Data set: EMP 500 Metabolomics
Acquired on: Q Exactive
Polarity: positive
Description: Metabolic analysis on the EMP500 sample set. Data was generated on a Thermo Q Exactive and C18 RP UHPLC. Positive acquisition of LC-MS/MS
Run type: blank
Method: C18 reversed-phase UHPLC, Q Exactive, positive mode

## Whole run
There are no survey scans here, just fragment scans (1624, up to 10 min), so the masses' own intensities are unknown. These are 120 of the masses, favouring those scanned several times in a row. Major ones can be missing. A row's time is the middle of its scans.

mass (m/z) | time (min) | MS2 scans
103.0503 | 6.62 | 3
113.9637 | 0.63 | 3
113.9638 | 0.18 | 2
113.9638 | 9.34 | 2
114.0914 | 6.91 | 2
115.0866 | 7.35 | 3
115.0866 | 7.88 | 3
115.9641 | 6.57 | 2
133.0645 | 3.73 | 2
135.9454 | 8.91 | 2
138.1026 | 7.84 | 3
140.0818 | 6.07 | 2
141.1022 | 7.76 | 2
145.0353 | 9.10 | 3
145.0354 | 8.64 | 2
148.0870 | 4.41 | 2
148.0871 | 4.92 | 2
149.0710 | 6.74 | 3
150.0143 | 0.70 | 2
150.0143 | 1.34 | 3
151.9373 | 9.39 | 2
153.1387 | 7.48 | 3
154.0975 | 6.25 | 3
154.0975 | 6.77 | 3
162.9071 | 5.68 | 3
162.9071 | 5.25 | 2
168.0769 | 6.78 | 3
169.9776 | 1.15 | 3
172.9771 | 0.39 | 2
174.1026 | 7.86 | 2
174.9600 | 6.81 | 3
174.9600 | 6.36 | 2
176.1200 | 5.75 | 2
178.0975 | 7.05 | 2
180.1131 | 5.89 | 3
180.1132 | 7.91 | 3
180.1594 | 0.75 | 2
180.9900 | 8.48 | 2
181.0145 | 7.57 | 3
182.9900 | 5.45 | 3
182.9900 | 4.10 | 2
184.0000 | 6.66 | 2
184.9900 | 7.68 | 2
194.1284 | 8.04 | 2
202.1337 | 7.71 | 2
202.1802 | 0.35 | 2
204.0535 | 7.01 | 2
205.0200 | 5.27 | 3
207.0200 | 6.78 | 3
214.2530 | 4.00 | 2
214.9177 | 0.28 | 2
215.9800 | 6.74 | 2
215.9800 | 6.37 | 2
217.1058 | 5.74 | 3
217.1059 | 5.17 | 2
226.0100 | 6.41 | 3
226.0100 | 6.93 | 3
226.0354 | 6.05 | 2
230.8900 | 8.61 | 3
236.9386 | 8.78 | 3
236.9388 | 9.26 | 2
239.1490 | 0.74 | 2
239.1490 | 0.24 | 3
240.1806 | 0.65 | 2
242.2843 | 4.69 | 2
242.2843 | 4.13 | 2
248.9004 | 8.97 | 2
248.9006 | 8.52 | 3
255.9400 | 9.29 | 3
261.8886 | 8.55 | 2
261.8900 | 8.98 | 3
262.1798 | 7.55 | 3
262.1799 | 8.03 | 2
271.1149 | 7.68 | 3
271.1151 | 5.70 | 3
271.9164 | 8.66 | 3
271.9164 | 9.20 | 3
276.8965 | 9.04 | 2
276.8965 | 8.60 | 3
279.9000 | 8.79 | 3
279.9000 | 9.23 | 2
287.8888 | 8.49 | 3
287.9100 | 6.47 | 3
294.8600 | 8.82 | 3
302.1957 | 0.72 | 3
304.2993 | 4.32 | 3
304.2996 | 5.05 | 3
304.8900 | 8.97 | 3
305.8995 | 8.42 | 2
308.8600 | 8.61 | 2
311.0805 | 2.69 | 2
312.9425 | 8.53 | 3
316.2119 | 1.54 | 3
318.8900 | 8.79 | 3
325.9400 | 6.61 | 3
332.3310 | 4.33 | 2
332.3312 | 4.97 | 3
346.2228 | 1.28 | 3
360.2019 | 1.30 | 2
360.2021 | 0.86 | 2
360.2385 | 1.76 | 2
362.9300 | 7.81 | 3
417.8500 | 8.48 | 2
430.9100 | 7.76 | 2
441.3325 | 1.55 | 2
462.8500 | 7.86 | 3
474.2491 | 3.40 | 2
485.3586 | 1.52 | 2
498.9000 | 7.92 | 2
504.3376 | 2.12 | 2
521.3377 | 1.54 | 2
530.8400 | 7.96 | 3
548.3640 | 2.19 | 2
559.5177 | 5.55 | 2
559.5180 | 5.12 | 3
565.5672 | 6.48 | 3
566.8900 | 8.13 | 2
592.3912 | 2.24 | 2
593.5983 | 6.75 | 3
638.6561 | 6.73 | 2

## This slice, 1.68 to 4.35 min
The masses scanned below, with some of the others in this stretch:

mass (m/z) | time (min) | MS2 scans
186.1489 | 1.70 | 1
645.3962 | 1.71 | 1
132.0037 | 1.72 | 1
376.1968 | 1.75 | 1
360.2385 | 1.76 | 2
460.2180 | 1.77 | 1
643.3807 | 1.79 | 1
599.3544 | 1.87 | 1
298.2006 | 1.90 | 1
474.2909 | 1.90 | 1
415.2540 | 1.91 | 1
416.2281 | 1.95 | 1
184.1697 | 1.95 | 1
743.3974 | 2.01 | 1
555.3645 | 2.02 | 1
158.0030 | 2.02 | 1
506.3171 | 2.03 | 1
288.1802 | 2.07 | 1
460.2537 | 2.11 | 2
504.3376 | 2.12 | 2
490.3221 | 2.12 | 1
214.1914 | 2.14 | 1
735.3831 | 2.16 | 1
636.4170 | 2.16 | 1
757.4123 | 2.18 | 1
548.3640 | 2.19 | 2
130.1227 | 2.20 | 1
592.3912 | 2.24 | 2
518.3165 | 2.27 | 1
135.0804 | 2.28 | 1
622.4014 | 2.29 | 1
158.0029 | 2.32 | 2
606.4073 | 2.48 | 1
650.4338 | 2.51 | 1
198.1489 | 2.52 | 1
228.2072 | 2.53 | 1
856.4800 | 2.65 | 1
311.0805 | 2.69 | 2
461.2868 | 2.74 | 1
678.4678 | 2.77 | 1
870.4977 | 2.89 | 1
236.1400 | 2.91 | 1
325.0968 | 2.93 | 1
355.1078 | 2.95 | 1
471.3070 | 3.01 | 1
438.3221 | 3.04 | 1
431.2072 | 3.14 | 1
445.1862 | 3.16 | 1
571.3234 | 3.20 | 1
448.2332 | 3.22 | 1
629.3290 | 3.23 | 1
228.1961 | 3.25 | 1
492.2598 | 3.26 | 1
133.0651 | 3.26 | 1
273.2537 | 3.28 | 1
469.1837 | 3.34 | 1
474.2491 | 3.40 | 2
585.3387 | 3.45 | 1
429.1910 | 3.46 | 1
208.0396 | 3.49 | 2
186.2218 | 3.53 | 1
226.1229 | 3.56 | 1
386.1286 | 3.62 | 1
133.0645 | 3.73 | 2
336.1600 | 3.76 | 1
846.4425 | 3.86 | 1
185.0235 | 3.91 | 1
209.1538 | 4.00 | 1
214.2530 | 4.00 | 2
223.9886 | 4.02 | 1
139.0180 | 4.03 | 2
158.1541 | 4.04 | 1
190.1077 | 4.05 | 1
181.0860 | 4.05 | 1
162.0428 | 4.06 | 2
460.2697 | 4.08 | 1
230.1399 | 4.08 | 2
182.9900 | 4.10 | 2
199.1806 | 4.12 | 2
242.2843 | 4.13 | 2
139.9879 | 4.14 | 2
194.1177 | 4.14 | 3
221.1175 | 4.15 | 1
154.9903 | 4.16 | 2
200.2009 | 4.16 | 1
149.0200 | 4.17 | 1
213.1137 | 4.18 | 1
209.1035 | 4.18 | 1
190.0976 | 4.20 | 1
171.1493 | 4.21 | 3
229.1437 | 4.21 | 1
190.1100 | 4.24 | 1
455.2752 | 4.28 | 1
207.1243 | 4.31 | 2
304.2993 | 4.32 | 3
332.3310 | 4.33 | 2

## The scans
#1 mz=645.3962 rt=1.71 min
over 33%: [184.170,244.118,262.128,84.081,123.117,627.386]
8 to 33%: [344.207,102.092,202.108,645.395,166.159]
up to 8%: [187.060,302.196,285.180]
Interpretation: Losses from the precursor: H2O to 627.386. By mass alone: 166.159 C11H20N+, 123.117 C9H15+, 102.092 C5H12NO+, 84.081 C5H10N+. Possible markers: 84.081 (lysine or pipecolate immonium). Candidate ion formulas, none certain: C32H57N2O11+ 0.57. The first would be C32H56N2O11 as [M+H]+. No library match.

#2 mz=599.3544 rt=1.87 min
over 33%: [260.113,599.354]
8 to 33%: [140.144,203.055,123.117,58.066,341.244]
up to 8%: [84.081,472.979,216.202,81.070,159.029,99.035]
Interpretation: By mass alone: 140.144 C9H18N+, 123.117 C9H15+, 84.081 C5H10N+, 58.066 C3H8N+. Candidate ion formulas, none certain: C30H51N2O10+ 0.59. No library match.

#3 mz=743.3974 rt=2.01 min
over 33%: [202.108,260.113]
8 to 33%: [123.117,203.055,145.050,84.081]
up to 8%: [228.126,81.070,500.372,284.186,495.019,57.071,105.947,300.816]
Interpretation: By mass alone: 123.117 C9H15+, 84.081 C5H10N+, 81.070 C6H9+. Candidate ion formulas, none certain: C36H59N2O14+ 0.23. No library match.

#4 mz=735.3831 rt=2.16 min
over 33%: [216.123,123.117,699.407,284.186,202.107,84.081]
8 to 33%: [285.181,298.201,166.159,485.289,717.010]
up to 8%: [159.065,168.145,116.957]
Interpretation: Losses from the precursor: HCl to 699.407. By mass alone: 166.159 C11H20N+, 123.117 C9H15+, 84.081 C5H10N+. Possible markers: 84.081 (lysine or pipecolate immonium). No confident formula. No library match.

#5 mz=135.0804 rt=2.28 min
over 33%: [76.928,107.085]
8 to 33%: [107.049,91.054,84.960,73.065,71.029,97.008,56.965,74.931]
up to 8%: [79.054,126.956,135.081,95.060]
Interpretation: Losses from the precursor: CO to 107.085, C2H4 to 107.049. Composition C9H11O+; not identified further. A better scan would help confirm this.

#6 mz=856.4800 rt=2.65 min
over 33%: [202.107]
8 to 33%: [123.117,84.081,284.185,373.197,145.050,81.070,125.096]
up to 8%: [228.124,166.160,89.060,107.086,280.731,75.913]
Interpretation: By mass alone: 166.160 C11H20N+, 125.096 C8H13O+, 123.117 C9H15+, 84.081 C5H10N+, 81.070 C6H9+. Possible markers: 84.081 (lysine or pipecolate immonium). No confident formula. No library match.

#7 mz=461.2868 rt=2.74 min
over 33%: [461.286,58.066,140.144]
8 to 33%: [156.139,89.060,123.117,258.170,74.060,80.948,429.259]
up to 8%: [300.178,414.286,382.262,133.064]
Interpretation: By mass alone: 156.139 C9H18NO+, 140.144 C9H18N+, 123.117 C9H15+, 89.060 C4H9O2+, 58.066 C3H8N+. Possible markers: 89.060 (polyethylene glycol unit). Candidate ion formulas, none certain: C22H41N2O8+ 0.24. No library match.

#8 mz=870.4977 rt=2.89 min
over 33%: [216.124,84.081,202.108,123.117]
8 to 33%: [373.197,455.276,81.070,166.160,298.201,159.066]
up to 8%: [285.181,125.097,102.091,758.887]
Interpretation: By mass alone: 166.160 C11H20N+, 125.097 C8H13O+, 123.117 C9H15+, 84.081 C5H10N+, 81.070 C6H9+. Possible markers: 84.081 (lysine or pipecolate immonium). No confident formula. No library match.

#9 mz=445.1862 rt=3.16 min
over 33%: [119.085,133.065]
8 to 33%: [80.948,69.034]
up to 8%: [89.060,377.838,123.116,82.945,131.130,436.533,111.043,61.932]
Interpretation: C24H29O8+; most likely C24H28O8 as [M+H]+. No structure assigned. A better scan would help confirm this.

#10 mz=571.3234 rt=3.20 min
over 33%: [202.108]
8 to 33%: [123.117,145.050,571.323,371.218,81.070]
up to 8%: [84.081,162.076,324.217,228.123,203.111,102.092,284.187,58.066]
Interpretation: By mass alone: 145.050 C6H9O4+, 123.117 C9H15+, 84.081 C5H10N+, 81.070 C6H9+. Candidate ion formulas, none certain: C28H47N2O10+ 0.60. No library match.

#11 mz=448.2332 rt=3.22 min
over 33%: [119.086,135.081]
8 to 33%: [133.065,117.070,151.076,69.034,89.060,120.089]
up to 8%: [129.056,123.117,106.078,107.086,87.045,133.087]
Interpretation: Ion formula probably C24H34NO7+.

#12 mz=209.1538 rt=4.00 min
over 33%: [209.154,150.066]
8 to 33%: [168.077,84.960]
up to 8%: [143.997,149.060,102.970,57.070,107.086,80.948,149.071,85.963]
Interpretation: Composition C13H21O2+; not identified further. A better scan would help confirm this.

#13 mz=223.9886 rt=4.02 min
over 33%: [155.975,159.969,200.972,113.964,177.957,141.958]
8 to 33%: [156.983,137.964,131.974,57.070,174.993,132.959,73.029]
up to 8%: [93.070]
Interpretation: Reads as inorganic or metal-containing ion.

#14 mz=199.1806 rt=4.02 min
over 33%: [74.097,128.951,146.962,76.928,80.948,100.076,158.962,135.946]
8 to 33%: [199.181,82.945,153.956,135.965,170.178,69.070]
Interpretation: Ion formula probably C11H23N2O+. Much of the strong signal is not assigned to this ion.

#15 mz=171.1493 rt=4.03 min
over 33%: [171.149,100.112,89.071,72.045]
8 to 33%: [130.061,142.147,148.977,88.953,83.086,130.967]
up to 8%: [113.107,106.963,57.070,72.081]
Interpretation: C9H19N2O+; most likely C9H18N2O as [M+H]+. No structure assigned.
Possible structures for C9H18N2O [M+H]+ (probability): 2-amino-N-cyclohexylpropanamide, CC(N)C(=O)NC1CCCCC1: 0.24; 1-Cyclohexyl-3-ethylurea, CCNC(=O)NC1CCCCC1: 0.12; something else: 0.64

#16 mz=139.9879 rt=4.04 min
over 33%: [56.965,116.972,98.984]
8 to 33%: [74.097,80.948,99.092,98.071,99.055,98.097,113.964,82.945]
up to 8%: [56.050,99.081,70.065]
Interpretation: Reads as inorganic or metal-containing ion. A better scan would help confirm this.

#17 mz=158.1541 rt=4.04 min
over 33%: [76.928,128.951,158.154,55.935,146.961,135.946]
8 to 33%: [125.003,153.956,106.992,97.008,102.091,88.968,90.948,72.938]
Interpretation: Losses from the precursor: C4H8 to 102.091. Ion formula probably C9H20NO+. Much of the strong signal is not assigned to this ion.

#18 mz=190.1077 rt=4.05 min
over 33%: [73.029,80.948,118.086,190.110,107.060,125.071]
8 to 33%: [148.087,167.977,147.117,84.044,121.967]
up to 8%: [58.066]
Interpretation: Ion formula probably C8H16NO4+. A better scan would help confirm this.

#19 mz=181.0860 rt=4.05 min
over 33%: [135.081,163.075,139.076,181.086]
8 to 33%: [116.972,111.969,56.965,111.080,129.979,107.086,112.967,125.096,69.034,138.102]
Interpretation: Losses from the precursor: H2O to 163.075, C2H2O to 139.076, CH2O2 to 135.081, C2H2O3 to 107.086. C10H13O3+; most likely C10H12O3 as [M+H]+. No structure assigned.

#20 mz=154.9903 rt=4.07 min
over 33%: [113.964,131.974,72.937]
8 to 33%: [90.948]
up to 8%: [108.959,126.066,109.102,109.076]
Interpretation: Reads as inorganic or metal-containing ion.

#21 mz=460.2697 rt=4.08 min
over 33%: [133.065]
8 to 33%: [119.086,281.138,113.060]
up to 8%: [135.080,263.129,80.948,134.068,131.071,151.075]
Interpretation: Ion formula probably C26H38NO6+.

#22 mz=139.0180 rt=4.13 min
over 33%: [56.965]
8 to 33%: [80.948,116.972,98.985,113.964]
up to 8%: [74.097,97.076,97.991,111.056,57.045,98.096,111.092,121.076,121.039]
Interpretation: Reads as inorganic or metal-containing ion.

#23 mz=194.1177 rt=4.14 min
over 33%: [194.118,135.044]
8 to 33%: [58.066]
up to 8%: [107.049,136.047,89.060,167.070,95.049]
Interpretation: Losses from the precursor: C3H9N to 135.044. C11H16NO2+; most likely C11H16NO2 as [M]+. No structure assigned.
Possible structures for C11H16NO2 [M]+ (probability): (4-carboxyphenyl)methyl-trimethylazanium, C[N+](C)(C)Cc1ccc(C(=O)O)cc1: 0.57; (3-carboxyphenyl)methyl-trimethylazanium, C[N+](C)(C)Cc1cccc(C(=O)O)c1: 0.06; something else: 0.37

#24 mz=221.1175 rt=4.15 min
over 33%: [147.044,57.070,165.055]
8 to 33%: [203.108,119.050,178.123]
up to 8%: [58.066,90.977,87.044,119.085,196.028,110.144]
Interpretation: Composition C13H17O3+; not identified further. Likely class: Cinnamic acids and derivatives.

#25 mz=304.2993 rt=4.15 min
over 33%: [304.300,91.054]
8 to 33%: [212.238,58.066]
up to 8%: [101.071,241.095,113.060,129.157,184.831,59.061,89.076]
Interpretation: Likely Benzododecinium, CCCCCCCCCCCC[N+](C)(C)Cc1ccccc1 or a close isomer (C21H38N, [M]+). Likely class: Benzene and substituted derivatives.

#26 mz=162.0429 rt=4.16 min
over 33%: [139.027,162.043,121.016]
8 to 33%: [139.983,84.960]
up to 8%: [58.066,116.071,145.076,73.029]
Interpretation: By mass alone: 58.066 C3H8N+. No confident formula. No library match.

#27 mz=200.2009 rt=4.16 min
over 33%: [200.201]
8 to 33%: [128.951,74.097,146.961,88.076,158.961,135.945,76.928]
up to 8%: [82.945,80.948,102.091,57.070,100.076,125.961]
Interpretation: C12H26NO+; most likely C12H25NO as [M+H]+. No structure assigned.

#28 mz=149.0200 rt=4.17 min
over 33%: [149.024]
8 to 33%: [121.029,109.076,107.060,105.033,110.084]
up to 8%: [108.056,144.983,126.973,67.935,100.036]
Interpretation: No confident formula. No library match.

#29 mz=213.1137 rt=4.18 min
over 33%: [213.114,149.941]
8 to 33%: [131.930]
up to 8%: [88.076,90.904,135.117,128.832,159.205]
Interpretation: Reads as inorganic or metal-containing ion.

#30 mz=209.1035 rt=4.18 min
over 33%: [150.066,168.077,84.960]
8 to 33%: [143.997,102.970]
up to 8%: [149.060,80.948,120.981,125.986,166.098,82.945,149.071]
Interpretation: Ion formula probably C9H13N4O2+. Another ion of the same compound would help confirm this.

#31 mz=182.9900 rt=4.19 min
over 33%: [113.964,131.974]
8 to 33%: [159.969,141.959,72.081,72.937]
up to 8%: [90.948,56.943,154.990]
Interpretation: Reads as inorganic or metal-containing ion.

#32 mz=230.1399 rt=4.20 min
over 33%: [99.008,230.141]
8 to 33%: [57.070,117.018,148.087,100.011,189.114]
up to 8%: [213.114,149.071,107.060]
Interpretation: Composition C12H16N5+; not identified further. A better scan would help confirm this.

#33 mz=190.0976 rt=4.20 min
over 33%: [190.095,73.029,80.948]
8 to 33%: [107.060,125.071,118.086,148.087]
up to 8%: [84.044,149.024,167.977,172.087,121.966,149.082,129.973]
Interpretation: Losses from the precursor: H2O to 172.087, C2H2O to 148.087. By mass alone: 172.087 C10H10N3+, 148.087 C8H10N3+, 107.060 C6H7N2+, 84.044 C4H6NO+. No confident formula. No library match.

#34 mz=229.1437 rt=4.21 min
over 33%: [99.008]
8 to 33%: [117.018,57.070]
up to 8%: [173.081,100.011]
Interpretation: C12H21O4+; most likely C12H20O4 as [M+H]+. No structure assigned. Likely class: Fatty Acyls.

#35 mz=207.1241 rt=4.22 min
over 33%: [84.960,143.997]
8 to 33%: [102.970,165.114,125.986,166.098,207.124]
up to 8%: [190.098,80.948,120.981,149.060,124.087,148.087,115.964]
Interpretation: Losses from the precursor: C2H2O to 165.114. Ion formula probably C10H15N4O+. Another ion of the same compound would help confirm this. Much of the strong signal is not assigned to this ion.

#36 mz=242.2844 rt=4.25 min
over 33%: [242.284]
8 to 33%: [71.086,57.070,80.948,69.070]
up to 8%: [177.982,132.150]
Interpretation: Composition C16H36N+; not identified further. Likely class: Organonitrogen compounds.

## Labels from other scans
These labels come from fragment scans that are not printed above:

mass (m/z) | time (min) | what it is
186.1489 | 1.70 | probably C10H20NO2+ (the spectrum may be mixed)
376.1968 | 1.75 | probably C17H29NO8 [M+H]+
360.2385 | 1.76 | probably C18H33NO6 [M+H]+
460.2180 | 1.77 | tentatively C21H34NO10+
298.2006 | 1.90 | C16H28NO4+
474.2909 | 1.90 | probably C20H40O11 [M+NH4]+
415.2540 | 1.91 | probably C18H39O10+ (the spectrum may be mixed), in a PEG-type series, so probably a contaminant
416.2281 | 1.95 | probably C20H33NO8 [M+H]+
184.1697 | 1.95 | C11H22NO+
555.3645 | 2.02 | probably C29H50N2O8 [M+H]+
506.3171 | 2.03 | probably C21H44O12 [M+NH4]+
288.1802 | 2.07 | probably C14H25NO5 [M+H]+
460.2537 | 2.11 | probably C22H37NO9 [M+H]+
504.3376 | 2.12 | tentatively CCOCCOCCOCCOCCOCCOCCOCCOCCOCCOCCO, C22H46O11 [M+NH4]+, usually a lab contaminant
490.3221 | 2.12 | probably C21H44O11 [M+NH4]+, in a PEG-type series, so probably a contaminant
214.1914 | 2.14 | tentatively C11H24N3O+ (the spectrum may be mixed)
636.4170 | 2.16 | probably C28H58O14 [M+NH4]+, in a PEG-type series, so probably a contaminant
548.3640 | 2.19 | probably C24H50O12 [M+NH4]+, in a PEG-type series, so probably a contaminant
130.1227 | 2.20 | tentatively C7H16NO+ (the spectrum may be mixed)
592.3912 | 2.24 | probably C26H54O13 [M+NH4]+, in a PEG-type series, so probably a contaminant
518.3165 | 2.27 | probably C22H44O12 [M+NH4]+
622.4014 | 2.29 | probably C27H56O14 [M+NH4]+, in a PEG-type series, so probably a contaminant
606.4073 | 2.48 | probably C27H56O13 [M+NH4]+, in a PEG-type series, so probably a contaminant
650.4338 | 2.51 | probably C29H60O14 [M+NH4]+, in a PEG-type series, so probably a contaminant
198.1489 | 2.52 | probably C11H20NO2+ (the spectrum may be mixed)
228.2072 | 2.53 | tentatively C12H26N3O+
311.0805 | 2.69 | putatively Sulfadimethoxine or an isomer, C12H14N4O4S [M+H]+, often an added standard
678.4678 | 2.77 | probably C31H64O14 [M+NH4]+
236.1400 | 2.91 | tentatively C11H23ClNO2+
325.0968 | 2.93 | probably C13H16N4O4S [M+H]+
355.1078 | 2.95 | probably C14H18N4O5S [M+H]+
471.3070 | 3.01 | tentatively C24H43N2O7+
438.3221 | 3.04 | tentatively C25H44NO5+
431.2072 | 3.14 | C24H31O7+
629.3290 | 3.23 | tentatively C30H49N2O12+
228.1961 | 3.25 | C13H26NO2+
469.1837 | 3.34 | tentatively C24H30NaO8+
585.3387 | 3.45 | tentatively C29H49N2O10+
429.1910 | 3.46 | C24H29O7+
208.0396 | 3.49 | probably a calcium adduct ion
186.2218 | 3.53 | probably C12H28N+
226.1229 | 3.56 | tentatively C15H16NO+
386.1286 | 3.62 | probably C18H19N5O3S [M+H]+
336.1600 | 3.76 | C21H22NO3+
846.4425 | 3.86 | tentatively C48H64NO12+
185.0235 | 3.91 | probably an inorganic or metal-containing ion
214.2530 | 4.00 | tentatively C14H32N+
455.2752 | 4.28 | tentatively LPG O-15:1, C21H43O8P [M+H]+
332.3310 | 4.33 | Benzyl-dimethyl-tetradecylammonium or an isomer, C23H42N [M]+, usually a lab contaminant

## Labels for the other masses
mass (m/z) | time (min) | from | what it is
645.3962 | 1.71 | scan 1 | unknown
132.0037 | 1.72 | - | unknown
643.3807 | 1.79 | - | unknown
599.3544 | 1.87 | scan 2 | unknown
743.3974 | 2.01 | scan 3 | unknown
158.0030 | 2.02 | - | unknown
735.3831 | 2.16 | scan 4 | unknown
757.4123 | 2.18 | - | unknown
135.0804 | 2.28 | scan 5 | probably C9H11O+
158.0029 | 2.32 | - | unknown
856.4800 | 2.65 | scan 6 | unknown
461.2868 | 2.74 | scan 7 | unknown
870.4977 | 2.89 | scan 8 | unknown
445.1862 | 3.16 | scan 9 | probably C24H28O8 [M+H]+
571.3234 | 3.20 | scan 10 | unknown
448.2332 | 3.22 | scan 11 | tentatively C24H34NO7+
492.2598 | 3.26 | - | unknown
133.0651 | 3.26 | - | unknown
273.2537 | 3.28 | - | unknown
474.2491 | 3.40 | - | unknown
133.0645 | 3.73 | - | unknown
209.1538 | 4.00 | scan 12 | probably C13H21O2+
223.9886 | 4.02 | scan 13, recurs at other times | probably an inorganic or metal-containing ion (perhaps background, or a peak's tail)
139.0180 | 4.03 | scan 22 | probably an inorganic or metal-containing ion
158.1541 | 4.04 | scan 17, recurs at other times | tentatively C9H20NO+ (the spectrum may be mixed) (perhaps background, or a peak's tail)
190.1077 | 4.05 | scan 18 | tentatively C8H16NO4+
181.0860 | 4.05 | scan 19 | probably C10H12O3 [M+H]+
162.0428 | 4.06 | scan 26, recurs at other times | unknown (perhaps background, or a peak's tail)
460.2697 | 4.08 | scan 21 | tentatively C26H38NO6+
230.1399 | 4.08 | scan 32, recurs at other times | probably C12H16N5+ (perhaps background, or a peak's tail)
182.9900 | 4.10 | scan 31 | probably an inorganic or metal-containing ion
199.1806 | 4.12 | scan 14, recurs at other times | tentatively C11H23N2O+ (the spectrum may be mixed) (perhaps background, or a peak's tail)
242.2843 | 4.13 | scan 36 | C16H36N+
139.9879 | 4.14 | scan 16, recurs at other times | probably an inorganic or metal-containing ion (perhaps background, or a peak's tail)
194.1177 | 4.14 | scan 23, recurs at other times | probably C11H16NO2 [M]+ (perhaps background, or a peak's tail)
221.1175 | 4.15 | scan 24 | C13H17O3+
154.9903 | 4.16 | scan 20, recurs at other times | probably an inorganic or metal-containing ion (perhaps background, or a peak's tail)
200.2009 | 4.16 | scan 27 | probably C12H25NO [M+H]+
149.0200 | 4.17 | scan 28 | unknown
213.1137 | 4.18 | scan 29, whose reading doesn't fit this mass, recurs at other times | unknown (perhaps background, or a peak's tail)
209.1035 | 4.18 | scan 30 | tentatively C9H13N4O2+
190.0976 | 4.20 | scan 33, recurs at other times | unknown (perhaps background, or a peak's tail)
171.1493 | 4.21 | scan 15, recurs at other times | probably C9H18N2O [M+H]+ (perhaps background, or a peak's tail)
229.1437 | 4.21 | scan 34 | probably C12H20O4 [M+H]+
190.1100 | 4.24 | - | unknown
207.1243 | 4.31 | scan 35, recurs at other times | tentatively C10H15N4O+ (the spectrum may be mixed) (perhaps background, or a peak's tail)
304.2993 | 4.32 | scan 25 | likely Benzododecinium or an isomer, C21H38N [M]+, usually a lab contaminant